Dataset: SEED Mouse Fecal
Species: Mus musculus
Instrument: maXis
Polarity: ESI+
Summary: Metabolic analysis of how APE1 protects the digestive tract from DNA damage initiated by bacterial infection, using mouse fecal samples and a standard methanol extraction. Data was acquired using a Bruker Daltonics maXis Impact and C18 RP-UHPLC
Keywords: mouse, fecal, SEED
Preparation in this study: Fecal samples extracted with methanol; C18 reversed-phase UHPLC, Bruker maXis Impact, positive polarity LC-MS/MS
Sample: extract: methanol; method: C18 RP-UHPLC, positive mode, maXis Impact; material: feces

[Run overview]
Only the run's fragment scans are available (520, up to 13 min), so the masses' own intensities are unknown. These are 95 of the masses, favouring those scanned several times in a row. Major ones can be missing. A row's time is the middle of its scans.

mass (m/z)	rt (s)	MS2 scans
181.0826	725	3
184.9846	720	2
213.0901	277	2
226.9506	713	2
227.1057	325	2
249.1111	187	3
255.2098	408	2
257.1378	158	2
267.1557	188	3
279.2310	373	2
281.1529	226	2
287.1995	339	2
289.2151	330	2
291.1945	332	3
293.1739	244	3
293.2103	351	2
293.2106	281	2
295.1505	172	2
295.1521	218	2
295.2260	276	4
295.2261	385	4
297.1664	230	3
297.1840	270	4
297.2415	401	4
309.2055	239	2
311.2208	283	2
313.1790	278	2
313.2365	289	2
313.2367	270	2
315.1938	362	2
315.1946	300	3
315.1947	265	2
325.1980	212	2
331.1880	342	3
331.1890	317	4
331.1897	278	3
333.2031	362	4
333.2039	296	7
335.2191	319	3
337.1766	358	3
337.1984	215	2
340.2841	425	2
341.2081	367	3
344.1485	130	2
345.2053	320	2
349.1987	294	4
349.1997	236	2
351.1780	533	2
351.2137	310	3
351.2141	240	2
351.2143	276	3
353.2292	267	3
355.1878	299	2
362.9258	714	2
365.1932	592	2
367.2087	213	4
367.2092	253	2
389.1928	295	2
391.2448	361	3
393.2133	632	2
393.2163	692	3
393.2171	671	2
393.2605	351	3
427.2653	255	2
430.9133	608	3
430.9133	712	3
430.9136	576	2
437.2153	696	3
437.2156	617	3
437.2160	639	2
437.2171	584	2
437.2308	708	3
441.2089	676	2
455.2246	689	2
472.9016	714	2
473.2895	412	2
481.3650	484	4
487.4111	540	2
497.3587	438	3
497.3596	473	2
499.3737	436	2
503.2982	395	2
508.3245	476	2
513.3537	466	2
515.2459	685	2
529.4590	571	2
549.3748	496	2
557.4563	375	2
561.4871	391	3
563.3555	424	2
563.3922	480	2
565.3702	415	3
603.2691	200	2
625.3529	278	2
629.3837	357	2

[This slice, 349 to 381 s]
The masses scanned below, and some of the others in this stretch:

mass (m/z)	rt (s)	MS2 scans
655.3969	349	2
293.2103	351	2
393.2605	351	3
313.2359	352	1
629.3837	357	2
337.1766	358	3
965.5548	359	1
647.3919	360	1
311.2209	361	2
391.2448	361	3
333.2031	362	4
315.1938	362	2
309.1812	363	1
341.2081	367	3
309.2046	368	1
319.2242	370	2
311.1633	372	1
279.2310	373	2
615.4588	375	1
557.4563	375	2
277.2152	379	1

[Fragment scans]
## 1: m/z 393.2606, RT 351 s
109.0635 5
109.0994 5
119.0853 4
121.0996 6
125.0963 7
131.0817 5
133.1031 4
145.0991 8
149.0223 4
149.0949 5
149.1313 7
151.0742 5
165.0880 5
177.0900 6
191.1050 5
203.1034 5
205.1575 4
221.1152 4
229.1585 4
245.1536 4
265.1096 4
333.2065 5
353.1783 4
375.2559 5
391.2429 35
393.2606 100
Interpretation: By mass alone: 149.1313 C11H17+, 149.0949 C10H13O+, 119.0853 C9H11+.

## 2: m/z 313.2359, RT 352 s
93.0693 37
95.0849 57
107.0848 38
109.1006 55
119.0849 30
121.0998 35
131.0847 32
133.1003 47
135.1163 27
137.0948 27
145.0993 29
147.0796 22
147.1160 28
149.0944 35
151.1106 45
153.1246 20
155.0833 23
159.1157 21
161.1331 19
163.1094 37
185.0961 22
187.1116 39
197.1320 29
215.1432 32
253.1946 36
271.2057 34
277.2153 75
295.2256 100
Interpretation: Ion formula C18H33O4+; adduct and structure open.
Peak formulas, by exact mass:
- 93.0693 C7H9+
- 95.0849 C7H11+
- 107.0848 C8H11+
- 109.1006 C8H13+
- 119.0849 C9H11+
- 131.0847 C10H11+
- 135.1163 C10H15+
- 137.0948 C9H13O+
- 147.0796 C10H11O+
- 147.1160 C11H15+
- 149.0944 C10H13O+
- 151.1106 C10H15O+
- 159.1157 C12H15+
- 197.1320 C15H17+
- 277.2153 C18H29O2+ loss of 2 H2O
- 295.2256 C18H31O3+ loss of H2O

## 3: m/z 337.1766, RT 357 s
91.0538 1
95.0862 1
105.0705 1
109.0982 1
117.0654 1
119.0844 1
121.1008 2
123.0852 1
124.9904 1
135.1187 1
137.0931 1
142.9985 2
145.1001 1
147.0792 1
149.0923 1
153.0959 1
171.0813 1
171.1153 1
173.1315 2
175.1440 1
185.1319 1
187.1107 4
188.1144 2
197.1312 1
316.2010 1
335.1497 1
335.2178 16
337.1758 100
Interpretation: Tentative composition C20H26NaO3+.

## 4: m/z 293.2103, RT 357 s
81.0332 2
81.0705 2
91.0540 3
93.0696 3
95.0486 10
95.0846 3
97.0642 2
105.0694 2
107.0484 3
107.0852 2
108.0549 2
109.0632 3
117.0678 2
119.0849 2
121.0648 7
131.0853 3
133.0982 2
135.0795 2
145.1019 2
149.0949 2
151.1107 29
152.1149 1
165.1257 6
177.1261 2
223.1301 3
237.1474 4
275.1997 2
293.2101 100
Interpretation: Ion formula C18H29O3+; adduct and structure open.
Peak formulas, by exact mass:
- 81.0332 C5H5O+
- 91.0540 C7H7+
- 93.0696 C7H9+
- 95.0486 C6H7O+
- 95.0846 C7H11+
- 97.0642 C6H9O+
- 105.0694 C8H9+
- 107.0484 C7H7O+
- 107.0852 C8H11+
- 109.0632 C7H9O+
- 119.0849 C9H11+
- 121.0648 C8H9O+
- 131.0853 C10H11+
- 135.0795 C9H11O+
- 149.0949 C10H13O+
- 151.1107 C10H15O+
- 165.1257 C11H17O+
- 177.1261 C12H17O+
- 237.1474 C14H21O3+ loss of C4H8
- 275.1997 C18H27O2+ loss of H2O
- 293.2101 precursor

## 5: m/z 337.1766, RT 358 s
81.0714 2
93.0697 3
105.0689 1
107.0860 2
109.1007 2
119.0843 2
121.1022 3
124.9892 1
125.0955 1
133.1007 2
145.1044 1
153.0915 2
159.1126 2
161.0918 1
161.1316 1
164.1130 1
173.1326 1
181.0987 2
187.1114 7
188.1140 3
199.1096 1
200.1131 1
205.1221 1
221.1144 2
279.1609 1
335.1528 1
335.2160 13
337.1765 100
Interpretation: Tentative composition C20H26NaO3+.

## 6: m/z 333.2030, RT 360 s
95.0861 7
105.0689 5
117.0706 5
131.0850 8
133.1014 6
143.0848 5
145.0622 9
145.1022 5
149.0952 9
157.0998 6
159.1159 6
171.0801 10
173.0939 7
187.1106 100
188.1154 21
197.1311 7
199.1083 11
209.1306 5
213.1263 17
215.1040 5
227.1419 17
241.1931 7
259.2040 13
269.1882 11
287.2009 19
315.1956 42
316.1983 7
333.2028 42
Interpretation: Tentative composition C20H29O4+.
Peak formulas, by exact mass:
- 105.0689 C8H9+
- 131.0850 C10H11+
- 143.0848 C11H11+
- 149.0952 C10H13O+
- 157.0998 C12H13+
- 159.1159 C12H15+
- 171.0801 C12H11O+
- 187.1106 C13H15O+
- 197.1311 C15H17+
- 213.1263 C15H17O+
- 227.1419 C16H19O+
- 241.1931 C18H25+ loss of C2H4O4
- 259.2040 C18H27O+ loss of C2H2O3
- 269.1882 C19H25O+ loss of CH2O2 + H2O
- 333.2028 precursor

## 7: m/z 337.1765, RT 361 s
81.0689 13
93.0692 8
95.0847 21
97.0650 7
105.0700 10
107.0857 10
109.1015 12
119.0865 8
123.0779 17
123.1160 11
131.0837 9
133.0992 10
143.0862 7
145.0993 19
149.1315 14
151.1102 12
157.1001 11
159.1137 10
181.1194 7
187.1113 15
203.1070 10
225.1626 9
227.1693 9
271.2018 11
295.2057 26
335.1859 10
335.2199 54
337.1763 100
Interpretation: Tentative composition C20H26NaO3+.

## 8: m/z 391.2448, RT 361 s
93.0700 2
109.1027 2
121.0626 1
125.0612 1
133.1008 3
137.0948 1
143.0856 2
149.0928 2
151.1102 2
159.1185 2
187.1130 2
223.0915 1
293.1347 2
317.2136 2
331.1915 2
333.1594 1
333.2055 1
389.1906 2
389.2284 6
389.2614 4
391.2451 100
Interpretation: C21H36NaO5+; most likely C21H36O5 as [M+Na]+. No structure assigned.

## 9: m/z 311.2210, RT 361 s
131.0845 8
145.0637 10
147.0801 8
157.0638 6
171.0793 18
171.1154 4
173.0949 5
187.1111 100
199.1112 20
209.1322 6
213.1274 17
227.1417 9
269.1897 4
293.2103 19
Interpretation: Ion formula C18H31O4+; adduct and structure open. This ion alone may not settle the call. Some main peaks are unassigned, so the spectrum may be mixed.

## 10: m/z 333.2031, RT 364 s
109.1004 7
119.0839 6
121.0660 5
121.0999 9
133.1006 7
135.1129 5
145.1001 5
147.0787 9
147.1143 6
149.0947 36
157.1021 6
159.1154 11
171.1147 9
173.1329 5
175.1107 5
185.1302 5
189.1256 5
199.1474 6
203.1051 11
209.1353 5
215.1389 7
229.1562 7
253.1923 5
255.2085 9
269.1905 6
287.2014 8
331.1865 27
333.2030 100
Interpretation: Tentative composition C18H30NaO4+.
Peak formulas, by exact mass:
- 109.1004 C8H13+
- 119.0839 C9H11+
- 147.0787 C10H11O+
- 149.0947 C10H13O+
- 159.1154 C12H15+
- 175.1107 C12H15O+
- 189.1256 C13H17O+
- 199.1474 C15H19+
- 215.1389 C13H20NaO+
- 333.2030 precursor

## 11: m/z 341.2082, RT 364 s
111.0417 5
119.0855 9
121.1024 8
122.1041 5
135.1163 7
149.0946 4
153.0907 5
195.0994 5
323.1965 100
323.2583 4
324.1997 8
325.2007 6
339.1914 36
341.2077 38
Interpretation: Tentative composition C20H30NaO3+.
Peak formulas, by exact mass:
- 111.0417 C4H8NaO2+
- 119.0855 C9H11+
- 135.1163 C10H15+
- 149.0946 C10H13O+
- 153.0907 C9H13O2+
- 323.1965 C20H28NaO2+ loss of H2O
- 341.2077 precursor

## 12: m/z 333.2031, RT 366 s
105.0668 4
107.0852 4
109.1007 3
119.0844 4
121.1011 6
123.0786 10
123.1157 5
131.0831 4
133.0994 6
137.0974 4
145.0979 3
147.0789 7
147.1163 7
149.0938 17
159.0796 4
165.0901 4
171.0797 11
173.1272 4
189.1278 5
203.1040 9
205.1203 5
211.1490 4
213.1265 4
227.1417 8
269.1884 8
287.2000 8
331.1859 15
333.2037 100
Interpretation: By mass alone: 173.1272 C8H17N2O2+, 147.1163 C11H15+, 123.1157 C9H15+, 119.0844 C9H11+, 109.1007 C8H13+, 107.0852 C8H11+.

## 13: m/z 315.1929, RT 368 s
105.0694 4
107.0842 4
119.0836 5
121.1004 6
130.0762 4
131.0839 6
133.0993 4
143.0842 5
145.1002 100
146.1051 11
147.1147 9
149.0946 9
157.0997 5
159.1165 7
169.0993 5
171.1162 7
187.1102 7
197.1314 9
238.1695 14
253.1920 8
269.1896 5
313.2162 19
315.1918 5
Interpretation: Ion formula C20H27O3+; adduct and structure open.
Peak formulas, by exact mass:
- 105.0694 C8H9+
- 107.0842 C8H11+
- 131.0839 C10H11+
- 143.0842 C11H11+
- 149.0946 C10H13O+
- 157.0997 C12H13+
- 159.1165 C12H15+
- 169.0993 C13H13+
- 171.1162 C13H15+
- 187.1102 C13H15O+
- 197.1314 C15H17+
- 238.1695 C18H22+•
- 315.1918 precursor

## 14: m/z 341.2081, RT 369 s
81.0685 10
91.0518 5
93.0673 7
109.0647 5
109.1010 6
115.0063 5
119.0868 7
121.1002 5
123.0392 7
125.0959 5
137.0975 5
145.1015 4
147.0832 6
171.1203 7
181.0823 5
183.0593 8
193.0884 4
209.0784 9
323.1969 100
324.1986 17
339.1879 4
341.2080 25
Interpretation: C20H30NaO3+; most likely C20H30O3 as [M+Na]+. No structure assigned. This scan alone may not settle the call.
Peak formulas, by exact mass:
- 81.0685 C6H9+
- 109.0647 C7H9O+
- 109.1010 C8H13+
- 125.0959 C8H13O+
- 181.0823 C8H14NaO3+
- 323.1969 C20H28NaO2+ loss of H2O
- 341.2080 precursor

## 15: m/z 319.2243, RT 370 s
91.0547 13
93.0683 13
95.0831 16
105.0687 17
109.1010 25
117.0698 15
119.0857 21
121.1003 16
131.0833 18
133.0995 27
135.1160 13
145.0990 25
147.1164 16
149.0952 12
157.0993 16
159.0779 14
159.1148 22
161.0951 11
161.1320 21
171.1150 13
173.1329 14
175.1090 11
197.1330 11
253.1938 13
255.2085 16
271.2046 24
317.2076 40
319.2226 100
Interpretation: Mass differences fit CH2O2 + H2O to 255.2085. By mass alone: 161.1320 C12H17+, 149.0952 C10H13O+, 135.1160 C10H15+, 117.0698 C9H9+, 109.1010 C8H13+, 105.0687 C8H9+.

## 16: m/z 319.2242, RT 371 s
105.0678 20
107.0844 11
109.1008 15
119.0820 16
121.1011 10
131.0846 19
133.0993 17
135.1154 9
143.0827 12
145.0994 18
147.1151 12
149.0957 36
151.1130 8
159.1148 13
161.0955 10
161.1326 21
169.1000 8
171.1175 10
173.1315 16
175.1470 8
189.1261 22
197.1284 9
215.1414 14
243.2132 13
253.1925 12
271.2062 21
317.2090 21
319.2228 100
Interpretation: By mass alone: 173.1315 C13H17+, 135.1154 C10H15+, 131.0846 C10H11+, 109.1008 C8H13+, 107.0844 C8H11+.

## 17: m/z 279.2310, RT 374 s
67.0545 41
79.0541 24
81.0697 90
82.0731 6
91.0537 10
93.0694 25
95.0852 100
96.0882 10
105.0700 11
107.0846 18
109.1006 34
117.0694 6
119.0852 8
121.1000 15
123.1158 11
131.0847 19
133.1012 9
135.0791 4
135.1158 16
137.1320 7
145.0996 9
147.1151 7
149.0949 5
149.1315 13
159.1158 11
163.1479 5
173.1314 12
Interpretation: Ion formula C18H31O2+; adduct and structure open. Class: Fatty Acyls.
Peak formulas, by exact mass:
- 67.0545 C5H7+
- 79.0541 C6H7+
- 81.0697 C6H9+
- 91.0537 C7H7+
- 93.0694 C7H9+
- 95.0852 C7H11+
- 105.0700 C8H9+
- 107.0846 C8H11+
- 109.1006 C8H13+
- 117.0694 C9H9+
- 119.0852 C9H11+
- 123.1158 C9H15+
- 131.0847 C10H11+
- 135.0791 C9H11O+
- 135.1158 C10H15+
- 137.1320 C10H17+
- 147.1151 C11H15+
- 149.0949 C10H13O+
- 149.1315 C11H17+
- 163.1479 C12H19+

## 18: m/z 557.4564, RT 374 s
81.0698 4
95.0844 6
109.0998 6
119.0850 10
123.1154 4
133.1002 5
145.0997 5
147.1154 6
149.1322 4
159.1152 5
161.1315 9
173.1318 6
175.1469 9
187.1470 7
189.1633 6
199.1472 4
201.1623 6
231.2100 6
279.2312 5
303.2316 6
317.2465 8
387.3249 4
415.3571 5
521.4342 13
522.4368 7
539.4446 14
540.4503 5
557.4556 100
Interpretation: Tentative composition C36H61O4+.
Peak formulas, by exact mass:
- 81.0698 C6H9+
- 95.0844 C7H11+
- 109.0998 C8H13+
- 119.0850 C9H11+
- 123.1154 C9H15+
- 147.1154 C11H15+
- 149.1322 C11H17+
- 159.1152 C12H15+
- 161.1315 C12H17+
- 173.1318 C13H17+
- 175.1469 C13H19+
- 187.1470 C14H19+
- 189.1633 C14H21+
- 199.1472 C15H19+
- 201.1623 C15H21+
- 231.2100 C17H27+
- 279.2312 C18H31O2+
- 317.2465 C21H33O2+
- 387.3249 C26H43O2+
- 521.4342 C36H57O2+ loss of 2 H2O
- 539.4446 C36H59O3+ loss of H2O
- 557.4556 precursor

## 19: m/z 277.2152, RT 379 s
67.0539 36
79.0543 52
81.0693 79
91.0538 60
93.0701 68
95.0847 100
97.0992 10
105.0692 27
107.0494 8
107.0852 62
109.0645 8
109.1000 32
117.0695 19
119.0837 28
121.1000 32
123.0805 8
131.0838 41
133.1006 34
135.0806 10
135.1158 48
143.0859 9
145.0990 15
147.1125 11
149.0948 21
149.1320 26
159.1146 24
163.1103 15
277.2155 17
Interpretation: Ion formula C18H29O2+; adduct and structure open.
Peak formulas, by exact mass:
- 67.0539 C5H7+
- 79.0543 C6H7+
- 81.0693 C6H9+
- 91.0538 C7H7+
- 93.0701 C7H9+
- 95.0847 C7H11+
- 105.0692 C8H9+
- 107.0494 C7H7O+
- 107.0852 C8H11+
- 109.0645 C7H9O+
- 109.1000 C8H13+
- 117.0695 C9H9+
- 123.0805 C8H11O+
- 131.0838 C10H11+
- 135.1158 C10H15+
- 149.0948 C10H13O+
- 149.1320 C11H17+
- 163.1103 C11H15O+
- 277.2155 precursor

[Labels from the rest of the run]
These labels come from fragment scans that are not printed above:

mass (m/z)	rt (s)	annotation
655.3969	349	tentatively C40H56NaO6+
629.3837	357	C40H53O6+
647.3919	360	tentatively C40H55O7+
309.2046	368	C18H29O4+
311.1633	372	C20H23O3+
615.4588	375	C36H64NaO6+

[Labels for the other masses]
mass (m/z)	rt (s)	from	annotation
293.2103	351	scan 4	C18H29O3+
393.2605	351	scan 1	unknown
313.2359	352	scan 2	C18H33O4+
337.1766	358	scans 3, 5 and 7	tentatively C20H26NaO3+
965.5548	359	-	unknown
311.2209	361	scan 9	probably C18H31O4+ (the spectrum may be mixed)
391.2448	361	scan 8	probably C21H36O5 [M+Na]+
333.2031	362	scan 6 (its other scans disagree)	tentatively C20H29O4+
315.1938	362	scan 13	C20H27O3+
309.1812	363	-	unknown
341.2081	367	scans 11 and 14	probably C20H30O3 [M+Na]+
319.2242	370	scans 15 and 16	unknown
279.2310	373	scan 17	C18H31O2+
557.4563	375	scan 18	tentatively C36H61O4+
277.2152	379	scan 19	C18H29O2+